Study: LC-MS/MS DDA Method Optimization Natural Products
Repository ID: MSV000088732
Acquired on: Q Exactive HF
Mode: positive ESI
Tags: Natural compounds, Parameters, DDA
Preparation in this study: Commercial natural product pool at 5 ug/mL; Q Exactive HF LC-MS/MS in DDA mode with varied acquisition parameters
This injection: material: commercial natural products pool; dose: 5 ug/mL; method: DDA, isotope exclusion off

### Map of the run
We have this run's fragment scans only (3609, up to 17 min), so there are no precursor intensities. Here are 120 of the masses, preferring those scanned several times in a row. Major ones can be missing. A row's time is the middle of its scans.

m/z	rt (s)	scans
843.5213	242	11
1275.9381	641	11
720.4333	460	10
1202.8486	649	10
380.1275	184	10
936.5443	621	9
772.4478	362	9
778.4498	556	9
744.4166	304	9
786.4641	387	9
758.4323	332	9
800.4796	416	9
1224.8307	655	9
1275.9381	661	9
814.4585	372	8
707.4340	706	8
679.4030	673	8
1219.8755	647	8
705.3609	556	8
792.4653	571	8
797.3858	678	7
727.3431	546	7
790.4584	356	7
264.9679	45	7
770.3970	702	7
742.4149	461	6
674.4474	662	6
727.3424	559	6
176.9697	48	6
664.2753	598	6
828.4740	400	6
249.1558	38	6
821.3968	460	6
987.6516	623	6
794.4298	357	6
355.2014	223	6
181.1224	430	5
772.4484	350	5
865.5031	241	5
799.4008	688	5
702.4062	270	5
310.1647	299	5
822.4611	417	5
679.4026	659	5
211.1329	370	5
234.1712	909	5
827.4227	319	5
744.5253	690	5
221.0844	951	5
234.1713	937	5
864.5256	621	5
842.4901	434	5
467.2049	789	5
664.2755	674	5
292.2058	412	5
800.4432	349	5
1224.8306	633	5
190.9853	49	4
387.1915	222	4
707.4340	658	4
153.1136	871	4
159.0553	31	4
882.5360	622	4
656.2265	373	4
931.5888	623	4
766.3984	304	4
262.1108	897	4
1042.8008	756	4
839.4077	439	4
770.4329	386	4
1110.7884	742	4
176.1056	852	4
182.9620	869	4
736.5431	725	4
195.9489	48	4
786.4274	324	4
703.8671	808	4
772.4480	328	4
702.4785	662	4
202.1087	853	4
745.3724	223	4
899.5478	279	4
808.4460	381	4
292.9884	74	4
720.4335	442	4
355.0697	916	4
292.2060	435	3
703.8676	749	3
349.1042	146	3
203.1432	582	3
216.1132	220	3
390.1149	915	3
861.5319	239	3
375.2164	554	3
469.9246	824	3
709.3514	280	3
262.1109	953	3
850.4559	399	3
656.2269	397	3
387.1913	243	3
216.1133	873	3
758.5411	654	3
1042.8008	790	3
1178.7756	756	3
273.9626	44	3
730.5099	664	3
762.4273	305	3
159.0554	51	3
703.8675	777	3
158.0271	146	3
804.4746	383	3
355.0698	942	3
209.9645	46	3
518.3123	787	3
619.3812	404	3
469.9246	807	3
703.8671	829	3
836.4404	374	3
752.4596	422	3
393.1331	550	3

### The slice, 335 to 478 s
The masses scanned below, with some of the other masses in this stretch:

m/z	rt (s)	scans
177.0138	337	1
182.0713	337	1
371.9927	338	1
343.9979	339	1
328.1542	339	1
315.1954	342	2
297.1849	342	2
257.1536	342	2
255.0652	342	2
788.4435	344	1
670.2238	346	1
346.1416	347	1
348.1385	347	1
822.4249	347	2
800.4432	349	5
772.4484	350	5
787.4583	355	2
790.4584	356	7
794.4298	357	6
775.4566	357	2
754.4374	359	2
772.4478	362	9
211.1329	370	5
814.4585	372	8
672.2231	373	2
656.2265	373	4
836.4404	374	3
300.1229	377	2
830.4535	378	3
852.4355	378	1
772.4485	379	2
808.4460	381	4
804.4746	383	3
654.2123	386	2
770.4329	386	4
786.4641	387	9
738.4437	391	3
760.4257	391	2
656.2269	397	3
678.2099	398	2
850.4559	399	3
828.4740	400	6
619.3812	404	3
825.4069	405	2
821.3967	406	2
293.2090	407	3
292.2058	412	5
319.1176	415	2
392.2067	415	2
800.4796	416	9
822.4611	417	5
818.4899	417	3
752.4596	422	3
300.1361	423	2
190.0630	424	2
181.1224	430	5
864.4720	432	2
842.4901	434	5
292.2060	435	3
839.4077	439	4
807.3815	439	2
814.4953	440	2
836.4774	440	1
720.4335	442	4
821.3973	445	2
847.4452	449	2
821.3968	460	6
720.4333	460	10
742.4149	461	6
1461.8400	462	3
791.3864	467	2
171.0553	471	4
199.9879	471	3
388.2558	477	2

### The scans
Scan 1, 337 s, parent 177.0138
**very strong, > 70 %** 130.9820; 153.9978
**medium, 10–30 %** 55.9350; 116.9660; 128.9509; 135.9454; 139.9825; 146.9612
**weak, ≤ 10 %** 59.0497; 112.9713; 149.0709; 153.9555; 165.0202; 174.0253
Likely inorganic or metal-containing ion. Estimated probability 0.80.

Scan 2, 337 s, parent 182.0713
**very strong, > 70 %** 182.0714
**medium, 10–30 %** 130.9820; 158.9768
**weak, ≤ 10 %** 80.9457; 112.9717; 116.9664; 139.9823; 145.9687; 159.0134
Likely inorganic or metal-containing ion. Estimated probability 0.80.

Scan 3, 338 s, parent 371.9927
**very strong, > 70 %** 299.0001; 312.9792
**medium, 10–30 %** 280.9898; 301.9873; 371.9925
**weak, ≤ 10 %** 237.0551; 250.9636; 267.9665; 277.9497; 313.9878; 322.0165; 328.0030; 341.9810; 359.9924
Likely metal adduct ion. Estimated probability 0.53.

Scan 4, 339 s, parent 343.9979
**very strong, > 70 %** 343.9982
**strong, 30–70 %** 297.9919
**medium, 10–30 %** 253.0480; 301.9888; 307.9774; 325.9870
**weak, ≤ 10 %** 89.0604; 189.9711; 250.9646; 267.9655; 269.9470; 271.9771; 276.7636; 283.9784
Likely inorganic or metal-containing ion. Estimated probability 0.80.

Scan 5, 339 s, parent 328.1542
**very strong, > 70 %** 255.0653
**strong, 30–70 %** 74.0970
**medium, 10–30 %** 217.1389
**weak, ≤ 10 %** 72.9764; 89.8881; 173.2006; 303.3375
[M+H]+ of C19H21NO4; best candidate, uncertain: CCN(CC)Cc1c(O)ccc2c1OC(=Cc1ccc(C)o1)C2=O. Estimated probability 0.60.
Structure candidates for C19H21NO4 [M+H]+, most likely first: CCN(CC)Cc1c(O)ccc2c1OC(=Cc1ccc(C)o1)C2=O, p=60%; none of these, p=40%
Annotated peaks: 74.0970 C4H12N+; 255.0653 C15H11O4+ (C4H11N lost)

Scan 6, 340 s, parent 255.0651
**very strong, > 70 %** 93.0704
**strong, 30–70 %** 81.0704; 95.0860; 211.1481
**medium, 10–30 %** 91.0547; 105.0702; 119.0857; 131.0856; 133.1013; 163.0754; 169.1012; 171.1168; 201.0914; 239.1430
Best ion formula, uncertain: C15H11O4+.

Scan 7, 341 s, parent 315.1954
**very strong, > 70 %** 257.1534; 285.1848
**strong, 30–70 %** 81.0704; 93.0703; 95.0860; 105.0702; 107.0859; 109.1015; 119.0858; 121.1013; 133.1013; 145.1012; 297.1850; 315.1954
Ion formula C20H27O3+; adduct and structure open. Estimated probability 1.00.
Annotated peaks: 81.0704 C6H9+; 93.0703 C7H9+; 95.0860 C7H11+; 105.0702 C8H9+; 107.0859 C8H11+; 109.1015 C8H13+; 119.0858 C9H11+; 121.1013 C9H13+; 133.1013 C10H13+; 145.1012 C11H13+; 257.1534 C17H21O2+ (C3H6O lost); 285.1848 C19H25O2+ (CH2O lost); 297.1850 C20H25O2+ (H2O lost); 315.1954 C20H27O3+ precursor

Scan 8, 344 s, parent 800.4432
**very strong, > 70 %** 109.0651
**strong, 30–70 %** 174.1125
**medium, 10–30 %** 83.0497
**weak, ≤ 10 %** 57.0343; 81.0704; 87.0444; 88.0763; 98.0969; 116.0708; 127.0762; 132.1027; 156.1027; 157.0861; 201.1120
Ion formula C40H66NO15+; adduct and structure open. Estimated probability 1.00.
Annotated peaks: 57.0343 C3H5O+; 83.0497 C5H7O+; 88.0763 C4H10NO+; 109.0651 C7H9O+; 156.1027 C8H14NO2+; 174.1125 C8H16NO3+; 201.1120 C10H17O4+

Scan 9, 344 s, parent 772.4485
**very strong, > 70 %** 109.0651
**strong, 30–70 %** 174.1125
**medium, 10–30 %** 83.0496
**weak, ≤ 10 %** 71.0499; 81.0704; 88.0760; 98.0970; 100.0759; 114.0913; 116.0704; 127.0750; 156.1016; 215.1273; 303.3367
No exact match. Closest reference: Turimycin H-5, COC1C(O)CC(=O)OC(C)CC=CC=CC(O)C(C)CC(CC=O)C1OC1OC(C)C(OC2CC(C)(O)C(OC(=O)CC(C)C)C(C)O2)C(N(C)C)C1O ([M+H]+ 786.4634), shifted by -14.0157 (-CH2). Ion C39H66NO14+, neutral C39H65NO14. Probably one CH2 fewer (demethylated form or lower homolog); the site is not known.
Annotated peaks: 71.0499 C4H7O+; 81.0704 C6H9+; 83.0496 C5H7O+; 88.0760 C4H10NO+; 98.0970 C6H12N+; 100.0759 C5H10NO+; 109.0651 C7H9O+; 114.0913 C6H12NO+; 116.0704 C5H10NO2+; 127.0750 C7H11O2+; 156.1016 C8H14NO2+; 174.1125 C8H16NO3+; 215.1273 C11H19O4+

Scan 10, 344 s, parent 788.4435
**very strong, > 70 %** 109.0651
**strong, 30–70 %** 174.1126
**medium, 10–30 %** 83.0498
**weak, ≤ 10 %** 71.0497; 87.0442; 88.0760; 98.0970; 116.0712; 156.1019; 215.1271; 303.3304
Tentatively CCCC(=O)OC1C(C)OC(OC2C(C)OC(OC3C(CC=O)CC(C)C(O)C=CCC(C)OC(=O)CC(OC(C)=O)C3OC)C(O)C2N(C)C)CC1(C)O or a related isomer (C39H65NO15, [M+H]+). Estimated probability 0.51.
Annotated peaks: 71.0497 C4H7O+; 83.0498 C5H7O+; 88.0760 C4H10NO+; 109.0651 C7H9O+; 116.0712 C5H10NO2+; 156.1019 C8H14NO2+; 174.1126 C8H16NO3+; 215.1271 C11H19O4+

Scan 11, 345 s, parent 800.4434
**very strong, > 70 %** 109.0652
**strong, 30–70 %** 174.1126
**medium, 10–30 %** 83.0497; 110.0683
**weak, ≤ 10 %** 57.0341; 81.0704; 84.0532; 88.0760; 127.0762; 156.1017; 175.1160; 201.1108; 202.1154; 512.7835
Ion formula C40H66NO15+; adduct and structure open. Estimated probability 1.00.
Annotated peaks: 81.0704 C6H9+; 83.0497 C5H7O+; 88.0760 C4H10NO+; 109.0652 C7H9O+; 174.1126 C8H16NO3+

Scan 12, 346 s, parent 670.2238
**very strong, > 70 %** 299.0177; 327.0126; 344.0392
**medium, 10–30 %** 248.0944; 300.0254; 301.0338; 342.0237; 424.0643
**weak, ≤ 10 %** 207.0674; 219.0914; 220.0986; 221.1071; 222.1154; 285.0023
Ion C32H41BrN5O6+, likely [M+H]+ of C32H40BrN5O6; structure open. Estimated probability 0.84.
Structure candidates for C32H40BrN5O6 [M+H]+, most likely first: CC(C)CC1C(=O)N2CCCC2C2(O)OC(NC(=O)C3(O)C=C4c5cccc6[nH]c(Br)c(c56)CC4N(C)C3)(C(C)C)C(=O)N12, p=29%; CC(C)CC1C(=O)N2CCCC2C2(O)OC(NC(=O)C3C=C4c5cccc6[nH]c(Br)c(c56)CC4[N+](C)([O-])C3)(C(C)C)C(=O)N12, p=7%; CCC(C)C1C(=O)N2CCCC2C2(O)OC(NC(=O)C3(O)C=C4c5cccc6[nH]c(Br)c(c56)CC4N(C)C3)(C(C)C)C(=O)N12 (in silico), p=4%; none of these, p=60%
Annotated peaks: 248.0944 C16H12N2O+•; 299.0177 C15H12BrN2+; 301.0338 C15H14BrN2+; 327.0126 C16H12BrN2O+; 342.0237 C16H13BrN3O+; 344.0392 C16H15BrN3O+; 424.0643 C18H21BrN2O5+•

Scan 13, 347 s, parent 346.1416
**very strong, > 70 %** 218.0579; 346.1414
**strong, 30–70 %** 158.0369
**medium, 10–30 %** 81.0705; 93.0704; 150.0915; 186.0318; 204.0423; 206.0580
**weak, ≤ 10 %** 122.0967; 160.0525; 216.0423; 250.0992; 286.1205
Tentatively COC(=O)C1(C(O)C2C=CCCC2)NC(=O)C(CCCl)C1(C)O or a related isomer (C16H24ClNO5, [M+H]+). Estimated probability 0.52.
Structure candidates for C16H24ClNO5 [M+H]+, most likely first: COC(=O)C1(C(O)C2C=CCCC2)NC(=O)C(CCCl)C1(C)O, p=42%; none of these, p=58%
Annotated peaks: 81.0705 C6H9+; 93.0704 C7H9+; 122.0967 C8H12N+; 150.0915 C9H12NO+; 158.0369 C7H9ClNO+; 160.0525 C7H11ClNO+; 186.0318 C8H9ClNO2+; 204.0423 C8H11ClNO3+; 206.0580 C8H13ClNO3+; 216.0423 C9H11ClNO3+; 218.0579 C9H13ClNO3+; 250.0992 C14H17ClNO+; 286.1205 C14H21ClNO3+ (C2H4O2 lost); 346.1414 C16H25ClNO5+ precursor

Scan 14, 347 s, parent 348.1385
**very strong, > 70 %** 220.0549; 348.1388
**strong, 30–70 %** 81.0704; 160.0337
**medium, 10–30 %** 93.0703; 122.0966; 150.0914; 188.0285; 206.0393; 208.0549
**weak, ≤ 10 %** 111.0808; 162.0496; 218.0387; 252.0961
Best ion formula, uncertain: C16H25ClNO5+. The selected precursor is its M+2 isotope peak.

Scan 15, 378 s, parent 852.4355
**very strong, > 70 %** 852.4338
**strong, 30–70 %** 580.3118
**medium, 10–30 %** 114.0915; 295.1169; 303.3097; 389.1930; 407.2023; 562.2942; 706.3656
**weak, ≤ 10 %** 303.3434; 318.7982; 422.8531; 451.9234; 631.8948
Ion C41H67NNaO16+, likely [M+Na]+ of C41H67NO16; structure open. This ion alone may not settle the call. Estimated probability 0.92.
Annotated peaks: 114.0915 C6H12NO+; 389.1930 C20H30NaO6+; 580.3118 C30H46NO10+; 706.3656 C33H56NO15+; 852.4338 C41H67NNaO16+ precursor

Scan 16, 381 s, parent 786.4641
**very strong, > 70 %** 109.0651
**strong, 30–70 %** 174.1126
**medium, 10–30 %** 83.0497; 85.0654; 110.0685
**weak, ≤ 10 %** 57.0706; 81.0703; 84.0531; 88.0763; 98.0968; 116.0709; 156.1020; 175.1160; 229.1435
Putatively Turimycin H-5 (C40H67NO14, [M+H]+): COC1C(O)CC(=O)OC(C)CC=CC=CC(O)C(C)CC(CC=O)C1OC1OC(C)C(OC2CC(C)(O)C(OC(=O)CC(C)C)C(C)O2)C(N(C)C)C1O.
Annotated peaks: 57.0706 C4H9+ (piece *CC(C)C); 81.0703 C6H9+; 83.0497 C5H7O+; 85.0654 C5H9O+ (piece *C(=O)CC(C)C); 88.0763 C4H10NO+; 98.0968 C6H12N+; 109.0651 C7H9O+; 116.0709 C5H10NO2+; 156.1020 C8H14NO2+; 174.1126 C8H16NO3+; 229.1435 C12H21O4+ (piece *C1CC(C)(O)C(OC(=O)CC(C)C)C(C)O1)

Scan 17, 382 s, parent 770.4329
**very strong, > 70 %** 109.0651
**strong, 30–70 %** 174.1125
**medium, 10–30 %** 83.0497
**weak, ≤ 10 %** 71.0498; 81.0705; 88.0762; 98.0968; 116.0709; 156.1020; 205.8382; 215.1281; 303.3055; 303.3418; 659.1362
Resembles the [M+H]+ spectrum of a known compound (COC1C(O)CC(=O)OC(C)C=CC=CCC(=O)C(C)CC(CC=O)C1OC1OC(C)C(OC2CC(C)(O)C(OC(=O)CC(C)C)C(C)O2)C(N(C)C)C1O, m/z 784.4478); the precursor differs by -CH2. Formula C39H63NO14, [M+H]+. Suggests one CH2 fewer (demethylated form or lower homolog).
Annotated peaks: 71.0498 C4H7O+; 81.0705 C6H9+; 83.0497 C5H7O+; 88.0762 C4H10NO+; 98.0968 C6H12N+; 109.0651 C7H9O+; 116.0709 C5H10NO2+; 156.1020 C8H14NO2+; 174.1125 C8H16NO3+; 215.1281 C11H19O4+

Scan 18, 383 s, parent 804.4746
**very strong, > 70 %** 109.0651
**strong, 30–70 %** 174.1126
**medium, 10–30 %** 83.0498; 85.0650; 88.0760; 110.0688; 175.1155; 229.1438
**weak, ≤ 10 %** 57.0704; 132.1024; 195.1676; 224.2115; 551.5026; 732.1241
Ion C40H70NO15+, likely [M+H]+ of C40H69NO15; structure open. Estimated probability 0.96.
Structure candidates for C40H69NO15 [M+H]+, most likely first: COC1C(OC(C)=O)CC(=O)OC(C)CCCC(O)C(C)CC(CC=O)C1OC1OC(C)C(OC2CC(C)(O)C(OC(=O)CC(C)C)C(C)O2)C(N(C)C)C1O, p=7%; COC(C(O)CC(=O)O)C(OC1OC(C)C(OC2CC(C)(O)C(OC(=O)CC(C)C)C(C)O2)C(N(C)C)C1O)C(CC=O)CC(C)C(O)C=CC=CCC(C)O (in silico), p=6%; none of these, p=87%
Annotated peaks: 57.0704 C4H9+; 83.0498 C5H7O+; 85.0650 C5H9O+; 88.0760 C4H10NO+; 109.0651 C7H9O+; 132.1024 C6H14NO2+; 174.1126 C8H16NO3+; 229.1438 C12H21O4+; 551.5026 C35H67O4+

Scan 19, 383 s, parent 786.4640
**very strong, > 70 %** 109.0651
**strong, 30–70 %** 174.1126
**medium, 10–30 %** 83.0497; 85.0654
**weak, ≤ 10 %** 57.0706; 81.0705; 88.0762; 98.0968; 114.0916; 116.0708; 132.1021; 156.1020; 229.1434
Appears at about the same time as scan 18, and the two masses fit one molecule, C40H69NO15, as [M+H]+ there and [M+H-H2O]+ here. From this scan alone: Level 2: Turimycin H-5 | C40H67NO14 | [M+H]+ | C1(C)CC=CC=CC(O)C(C)CC(CC=O)C(OC2OC(C)C(OC3CC(C)(O)C(OC(=O)CC(C)C)C(C)O3)C(N(C)C)C2O)C(OC)C(O)CC(=O)O1.
Annotated peaks: 57.0706 C4H9+ (piece *CC(C)C); 81.0705 C6H9+; 83.0497 C5H7O+; 85.0654 C5H9O+ (piece *C(=O)CC(C)C); 88.0762 C4H10NO+; 98.0968 C6H12N+; 109.0651 C7H9O+; 114.0916 C6H12NO+; 116.0708 C5H10NO2+; 132.1021 C6H14NO2+; 156.1020 C8H14NO2+; 174.1126 C8H16NO3+; 229.1434 C12H21O4+ (piece *C1CC(C)(O)C(OC(=O)CC(C)C)C(C)O1)

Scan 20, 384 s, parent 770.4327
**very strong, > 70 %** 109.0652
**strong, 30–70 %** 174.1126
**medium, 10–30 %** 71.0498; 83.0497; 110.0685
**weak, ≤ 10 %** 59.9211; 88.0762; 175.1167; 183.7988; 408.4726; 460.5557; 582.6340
Ion C39H64NO14+, likely [M+H]+ of C39H63NO14; structure open. Estimated probability 0.94.
Structure candidates for C39H63NO14 [M+H]+, most likely first: Niddamycin, COC1C(O)CC(=O)OC(C)CC=CC=CC(=O)C(C)CC(CC=O)C1OC1OC(C)C(OC2CC(C)(O)C(OC(=O)C(C)C)C(C)O2)C(N(C)C)C1O, p=12%; CCCC(=O)OC1C(C)OC(OC2C(C)OC(OC3C(CC=O)CC(C)C(=O)C=CC=CCC(C)OC(=O)CC(O)C3OC)C(O)C2N(C)C)CC1(C)O (in silico), p=8%; none of these, p=80%
Annotated peaks: 71.0498 C4H7O+; 83.0497 C5H7O+; 88.0762 C4H10NO+; 109.0652 C7H9O+; 174.1126 C8H16NO3+

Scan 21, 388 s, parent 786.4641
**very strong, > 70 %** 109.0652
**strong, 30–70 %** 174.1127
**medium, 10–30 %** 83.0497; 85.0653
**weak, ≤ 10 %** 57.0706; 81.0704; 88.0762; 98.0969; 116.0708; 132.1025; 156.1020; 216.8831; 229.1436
Elutes with scan 18, and together they fit one molecule, C40H69NO15, as [M+H]+ there and [M+H-H2O]+ here. From this scan alone: Turimycin H-5, C40H67NO14, [M+H]+, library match (level 2). SMILES COC1C(O)CC(=O)OC(C)CC=CC=CC(O)C(C)CC(CC=O)C1OC1OC(C)C(OC2CC(C)(O)C(OC(=O)CC(C)C)C(C)O2)C(N(C)C)C1O No standard was run, so an isomer is possible.
Annotated peaks: 57.0706 C4H9+ (piece *CC(C)C); 81.0704 C6H9+; 83.0497 C5H7O+; 85.0653 C5H9O+ (piece *C(=O)CC(C)C); 88.0762 C4H10NO+; 98.0969 C6H12N+; 109.0652 C7H9O+; 116.0708 C5H10NO2+; 132.1025 C6H14NO2+; 156.1020 C8H14NO2+; 174.1127 C8H16NO3+; 229.1436 C12H21O4+ (piece *C1CC(C)(O)C(OC(=O)CC(C)C)C(C)O1)

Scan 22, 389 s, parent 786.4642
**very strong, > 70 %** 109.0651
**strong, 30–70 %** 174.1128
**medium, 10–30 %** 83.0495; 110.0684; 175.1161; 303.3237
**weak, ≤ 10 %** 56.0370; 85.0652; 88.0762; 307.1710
Elutes with scan 18, and together they fit one molecule, C40H69NO15, as [M+H]+ there and [M+H-H2O]+ here. Going by this scan only: [M+H]+ of C40H67NO14: Turimycin H-5, COC1C(O)CC(=O)OC(C)CC=CC=CC(O)C(C)CC(CC=O)C1OC1OC(C)C(OC2CC(C)(O)C(OC(=O)CC(C)C)C(C)O2)C(N(C)C)C1O, or an isomer much like it. Estimated probability 0.99.
Structure candidates for C40H67NO14 [M+H]+, most likely first: Turimycin H-5, COC1C(O)CC(=O)OC(C)CC=CC=CC(O)C(C)CC(CC=O)C1OC1OC(C)C(OC2CC(C)(O)C(OC(=O)CC(C)C)C(C)O2)C(N(C)C)C1O, p=50%; CCCC(=O)OC1C(C)OC(OC2C(C)OC(OC3C(CC=O)CC(C)C(O)C=CC=CCC(C)OC(=O)CC(O)C3OC)C(O)C2N(C)C)CC1(C)OC, p=9%; none of these, p=41%
Annotated peaks: 83.0495 C5H7O+; 85.0652 C5H9O+; 88.0762 C4H10NO+; 109.0651 C7H9O+; 174.1128 C8H16NO3+

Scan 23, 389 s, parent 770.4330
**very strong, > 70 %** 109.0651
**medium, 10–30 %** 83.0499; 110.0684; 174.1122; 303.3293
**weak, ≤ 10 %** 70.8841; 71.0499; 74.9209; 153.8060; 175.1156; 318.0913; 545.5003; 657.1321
Ion C39H64NO14+, likely [M+H]+ of C39H63NO14; structure open. Estimated probability 0.92.
Structure candidates for C39H63NO14 [M+H]+, most likely first: Niddamycin, COC1C(O)CC(=O)OC(C)CC=CC=CC(=O)C(C)CC(CC=O)C1OC1OC(C)C(OC2CC(C)(O)C(OC(=O)C(C)C)C(C)O2)C(N(C)C)C1O, p=12%; CCCC(=O)OC1C(C)OC(OC2C(C)OC(OC3C(CC=O)CC(C)C(=O)C=CC=CCC(C)OC(=O)CC(O)C3OC)C(O)C2N(C)C)CC1(C)O (in silico), p=8%; none of these, p=80%
Annotated peaks: 71.0499 C4H7O+; 83.0499 C5H7O+; 109.0651 C7H9O+; 174.1122 C8H16NO3+; 318.0913 C23H12NO+

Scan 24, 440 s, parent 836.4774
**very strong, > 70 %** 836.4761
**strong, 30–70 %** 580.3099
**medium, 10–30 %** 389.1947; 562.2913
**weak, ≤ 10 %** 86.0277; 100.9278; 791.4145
Ion C42H71NNaO14+, likely [M+Na]+ of C42H71NO14; structure open. Estimated probability 0.92. Likely class: Fatty Acyls. This ion alone may not settle the call.
Annotated peaks: 389.1947 C20H30NaO6+; 580.3099 C28H47NNaO10+; 836.4761 C42H71NNaO14+ precursor

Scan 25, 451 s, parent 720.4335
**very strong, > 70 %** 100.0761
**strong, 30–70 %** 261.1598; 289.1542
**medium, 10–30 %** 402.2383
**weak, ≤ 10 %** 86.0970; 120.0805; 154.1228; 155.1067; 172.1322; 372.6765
[M+H]+ of C40H57N5O7; probably Carfilzomib, CC(C)CC(NC(=O)C(CCc1ccccc1)NC(=O)CN1CCOCC1)C(=O)NC(Cc1ccccc1)C(=O)NC(CC(C)C)C(=O)C1(C)CO1 or a near isomer. Estimated probability 0.80.
Annotated peaks: 86.0970 C5H12N+; 100.0761 C5H10NO+; 120.0805 C8H10N+; 154.1228 C9H16NO+; 261.1598 C15H21N2O2+; 289.1542 C16H21N2O3+; 402.2383 C22H32N3O4+

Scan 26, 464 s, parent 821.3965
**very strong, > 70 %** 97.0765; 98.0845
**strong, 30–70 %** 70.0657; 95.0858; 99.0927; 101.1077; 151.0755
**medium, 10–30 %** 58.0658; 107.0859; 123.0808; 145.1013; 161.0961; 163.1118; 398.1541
Ion formula C43H57N4O12+; adduct and structure open. Estimated probability 0.98.
Annotated peaks: 58.0658 C3H8N+; 70.0657 C4H8N+; 95.0858 C7H11+; 97.0765 C5H9N2+; 99.0927 C5H11N2+; 101.1077 C5H13N2+; 107.0859 C8H11+; 123.0808 C8H11O+; 145.1013 C11H13+; 151.0755 C9H11O2+; 161.0961 C11H13O+; 163.1118 C11H15O+; 398.1541 C29H20NO+

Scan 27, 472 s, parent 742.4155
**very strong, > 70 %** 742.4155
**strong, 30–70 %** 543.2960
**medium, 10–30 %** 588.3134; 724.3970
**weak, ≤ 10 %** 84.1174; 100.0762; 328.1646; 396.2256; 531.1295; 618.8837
This mass peaks at the same time as that of scan 25, and the two masses fit one molecule, C40H57N5O7, as [M+H]+ there and [M+Na]+ here. [M+Na]+ of C40H57N5O7; probably Carfilzomib, CC(C)CC(NC(=O)C(CCc1ccccc1)NC(=O)CN1CCOCC1)C(=O)NC(Cc1ccccc1)C(=O)NC(CC(C)C)C(=O)C1(C)CO1 or a near isomer. Estimated probability 0.72.
Annotated peaks: 100.0762 C5H10NO+; 328.1646 C18H25NaO4+•; 742.4155 C40H57N5NaO7+ precursor

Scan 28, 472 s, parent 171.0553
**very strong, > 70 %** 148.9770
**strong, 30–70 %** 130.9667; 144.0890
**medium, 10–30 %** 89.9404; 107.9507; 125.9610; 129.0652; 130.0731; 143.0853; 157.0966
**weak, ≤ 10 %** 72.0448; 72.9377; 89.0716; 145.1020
Best ion formula, uncertain: C10H7N2O+. May be an in-source fragment. Much of the strong signal is not assigned to this ion.

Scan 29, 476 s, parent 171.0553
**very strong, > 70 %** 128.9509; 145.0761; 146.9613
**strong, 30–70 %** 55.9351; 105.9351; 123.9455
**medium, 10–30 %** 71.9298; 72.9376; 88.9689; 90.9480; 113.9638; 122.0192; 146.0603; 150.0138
Formula: undetermined. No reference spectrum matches.

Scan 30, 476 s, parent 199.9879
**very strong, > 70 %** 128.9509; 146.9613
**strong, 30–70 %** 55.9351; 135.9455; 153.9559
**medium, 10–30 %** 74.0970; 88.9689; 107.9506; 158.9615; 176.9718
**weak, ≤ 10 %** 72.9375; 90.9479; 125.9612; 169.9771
Likely inorganic or metal-containing ion. Estimated probability 0.80.

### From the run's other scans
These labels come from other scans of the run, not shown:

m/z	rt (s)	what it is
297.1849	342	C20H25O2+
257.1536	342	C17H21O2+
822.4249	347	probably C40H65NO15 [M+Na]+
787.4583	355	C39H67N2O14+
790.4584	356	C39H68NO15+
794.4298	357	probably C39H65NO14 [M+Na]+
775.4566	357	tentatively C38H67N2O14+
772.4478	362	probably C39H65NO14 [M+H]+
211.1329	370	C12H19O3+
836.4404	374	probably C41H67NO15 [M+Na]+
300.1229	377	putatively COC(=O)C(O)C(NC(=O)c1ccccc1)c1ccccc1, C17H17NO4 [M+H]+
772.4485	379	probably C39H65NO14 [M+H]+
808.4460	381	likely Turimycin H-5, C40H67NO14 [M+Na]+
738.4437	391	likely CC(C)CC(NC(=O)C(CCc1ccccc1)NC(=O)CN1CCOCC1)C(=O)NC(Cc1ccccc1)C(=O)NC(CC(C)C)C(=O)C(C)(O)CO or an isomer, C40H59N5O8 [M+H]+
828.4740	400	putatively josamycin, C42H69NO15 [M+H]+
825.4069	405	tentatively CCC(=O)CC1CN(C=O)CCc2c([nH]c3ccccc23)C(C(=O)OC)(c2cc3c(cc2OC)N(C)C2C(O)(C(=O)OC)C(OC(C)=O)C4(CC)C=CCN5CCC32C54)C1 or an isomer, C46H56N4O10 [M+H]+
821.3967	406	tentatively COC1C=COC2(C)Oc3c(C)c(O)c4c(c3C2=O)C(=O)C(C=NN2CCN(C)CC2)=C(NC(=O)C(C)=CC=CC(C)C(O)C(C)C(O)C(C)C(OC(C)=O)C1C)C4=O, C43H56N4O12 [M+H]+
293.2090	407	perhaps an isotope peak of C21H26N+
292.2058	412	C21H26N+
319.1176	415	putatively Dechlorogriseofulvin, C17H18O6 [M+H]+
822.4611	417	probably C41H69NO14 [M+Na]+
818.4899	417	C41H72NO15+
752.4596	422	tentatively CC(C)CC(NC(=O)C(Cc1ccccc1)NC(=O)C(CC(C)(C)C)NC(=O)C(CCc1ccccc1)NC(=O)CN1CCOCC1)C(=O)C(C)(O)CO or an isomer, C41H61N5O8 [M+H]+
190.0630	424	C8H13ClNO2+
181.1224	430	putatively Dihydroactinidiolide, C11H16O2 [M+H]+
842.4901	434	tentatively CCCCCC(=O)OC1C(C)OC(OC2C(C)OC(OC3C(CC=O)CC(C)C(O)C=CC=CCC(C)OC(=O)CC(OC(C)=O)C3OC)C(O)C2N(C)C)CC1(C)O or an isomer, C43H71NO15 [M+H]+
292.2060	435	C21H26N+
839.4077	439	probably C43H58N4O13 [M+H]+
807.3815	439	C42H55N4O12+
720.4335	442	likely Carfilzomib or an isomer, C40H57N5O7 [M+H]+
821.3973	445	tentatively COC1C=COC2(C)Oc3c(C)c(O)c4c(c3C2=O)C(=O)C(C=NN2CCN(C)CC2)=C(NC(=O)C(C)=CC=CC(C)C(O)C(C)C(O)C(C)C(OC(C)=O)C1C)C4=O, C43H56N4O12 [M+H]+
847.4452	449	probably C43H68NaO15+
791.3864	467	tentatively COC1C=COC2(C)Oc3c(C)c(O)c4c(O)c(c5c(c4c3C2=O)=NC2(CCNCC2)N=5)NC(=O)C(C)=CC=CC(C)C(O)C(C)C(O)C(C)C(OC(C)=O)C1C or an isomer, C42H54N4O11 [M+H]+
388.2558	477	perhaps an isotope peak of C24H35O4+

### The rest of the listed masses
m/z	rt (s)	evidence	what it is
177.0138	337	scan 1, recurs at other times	probably an inorganic or metal-containing ion (perhaps background, or a peak's tail)
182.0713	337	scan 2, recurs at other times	probably an inorganic or metal-containing ion (perhaps background, or a peak's tail)
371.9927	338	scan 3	probably a metal adduct ion
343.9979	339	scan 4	probably an inorganic or metal-containing ion
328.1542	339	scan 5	tentatively CCN(CC)Cc1c(O)ccc2c1OC(=Cc1ccc(C)o1)C2=O, C19H21NO4 [M+H]+
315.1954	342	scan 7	C20H27O3+
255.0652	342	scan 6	tentatively C15H11O4+
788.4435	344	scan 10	tentatively CCCC(=O)OC1C(C)OC(OC2C(C)OC(OC3C(CC=O)CC(C)C(O)C=CCC(C)OC(=O)CC(OC(C)=O)C3OC)C(O)C2N(C)C)CC1(C)O or an isomer, C39H65NO15 [M+H]+
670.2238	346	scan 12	probably C32H40BrN5O6 [M+H]+
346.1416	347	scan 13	tentatively COC(=O)C1(C(O)C2C=CCCC2)NC(=O)C(CCCl)C1(C)O or an isomer, C16H24ClNO5 [M+H]+
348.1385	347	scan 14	perhaps an isotope peak of C16H25ClNO5+
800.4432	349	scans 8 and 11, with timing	probably [M+H]+ of the molecule that gives 822.4249 (C40H65NO15)
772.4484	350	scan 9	probably C39H65NO14 [M+H]+
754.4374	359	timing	probably [M+H-H2O]+ of the molecule that gives 772.4478 (C39H65NO14)
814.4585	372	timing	probably [M+H]+ of the molecule that gives 836.4404 (C41H67NO15)
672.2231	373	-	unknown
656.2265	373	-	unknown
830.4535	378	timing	probably [M+H]+ of the molecule that gives 852.4355 (C41H67NO16)
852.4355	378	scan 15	probably C41H67NO16 [M+Na]+
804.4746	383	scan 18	probably C40H69NO15 [M+H]+
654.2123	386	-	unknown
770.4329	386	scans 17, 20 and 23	probably C39H63NO14 [M+H]+
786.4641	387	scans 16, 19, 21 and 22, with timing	putatively Turimycin H-5, C40H67NO14 [M+H]+, though it may just be [M+H-H2O]+ of the molecule that gives 804.4746 (C40H69NO15)
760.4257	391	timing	probably [M+Na]+ of the molecule that gives 738.4437 (C40H59N5O8)
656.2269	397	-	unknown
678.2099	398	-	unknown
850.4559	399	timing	probably [M+Na]+ of the molecule that gives 828.4740 (putatively josamycin)
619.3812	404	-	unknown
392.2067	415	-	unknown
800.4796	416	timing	probably [M+H]+ of the molecule that gives 822.4611 (C41H69NO14)
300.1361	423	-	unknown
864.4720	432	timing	probably [M+Na]+ of the molecule that gives 842.4901 (C43H71NO15)
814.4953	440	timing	probably [M+H]+ of the molecule that gives 836.4774 (C42H71NO14)
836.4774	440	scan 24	probably C42H71NO14 [M+Na]+
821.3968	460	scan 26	C43H57N4O12+
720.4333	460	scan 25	likely Carfilzomib or an isomer, C40H57N5O7 [M+H]+
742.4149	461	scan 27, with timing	probably [M+Na]+ of the molecule that gives 720.4333 (likely Carfilzomib or an isomer)
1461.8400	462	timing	probably [2M+Na]+ of the molecule that gives 720.4333 (likely Carfilzomib or an isomer)
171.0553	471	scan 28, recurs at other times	tentatively C10H7N2O+ (the spectrum may be mixed) (perhaps background, or a peak's tail)
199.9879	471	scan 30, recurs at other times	probably an inorganic or metal-containing ion (perhaps background, or a peak's tail)

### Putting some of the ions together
- At 347 s, 2 masses probably come from one molecule, C40H65NO15: 822.4249 [M+Na]+ and 800.4432 [M+H]+.
- At 362 s, 2 masses probably come from one molecule, C39H65NO14: 772.4478 [M+H]+ and 754.4374 [M+H-H2O]+.
- At 374 s, 2 masses probably come from one molecule, C41H67NO15: 836.4404 [M+Na]+ and 814.4585 [M+H]+.
- At 378 s, 2 masses probably come from one molecule, C41H67NO16: 852.4355 [M+Na]+ and 830.4535 [M+H]+.
- At 391 s, 2 masses probably come from one molecule, likely CC(C)CC(NC(=O)C(CCc1ccccc1)NC(=O)CN1CCOCC1)C(=O)NC(Cc1ccccc1)C(=O)NC(CC(C)C)C(=O)C(C)(O)CO or an isomer (C40H59N5O8): 738.4437 [M+H]+ and 760.4257 [M+Na]+.
- At 400 s, 2 masses probably come from one molecule, putatively josamycin (C42H69NO15): 828.4740 [M+H]+ and 850.4559 [M+Na]+.
- At 417 s, 2 masses probably come from one molecule, C41H69NO14: 822.4611 [M+Na]+ and 800.4796 [M+H]+.
- At 434 s, 2 masses probably come from one molecule, tentatively CCCCCC(=O)OC1C(C)OC(OC2C(C)OC(OC3C(CC=O)CC(C)C(O)C=CC=CCC(C)OC(=O)CC(OC(C)=O)C3OC)C(O)C2N(C)C)CC1(C)O or an isomer (C43H71NO15): 842.4901 [M+H]+ and 864.4720 [M+Na]+.
- At 440 s, 2 masses probably come from one molecule, C42H71NO14: 836.4774 [M+Na]+ and 814.4953 [M+H]+.
- At 460 s, 3 masses probably come from one molecule, likely Carfilzomib or an isomer (C40H57N5O7): 720.4333 [M+H]+, 742.4149 [M+Na]+ and 1461.8400 [2M+Na]+.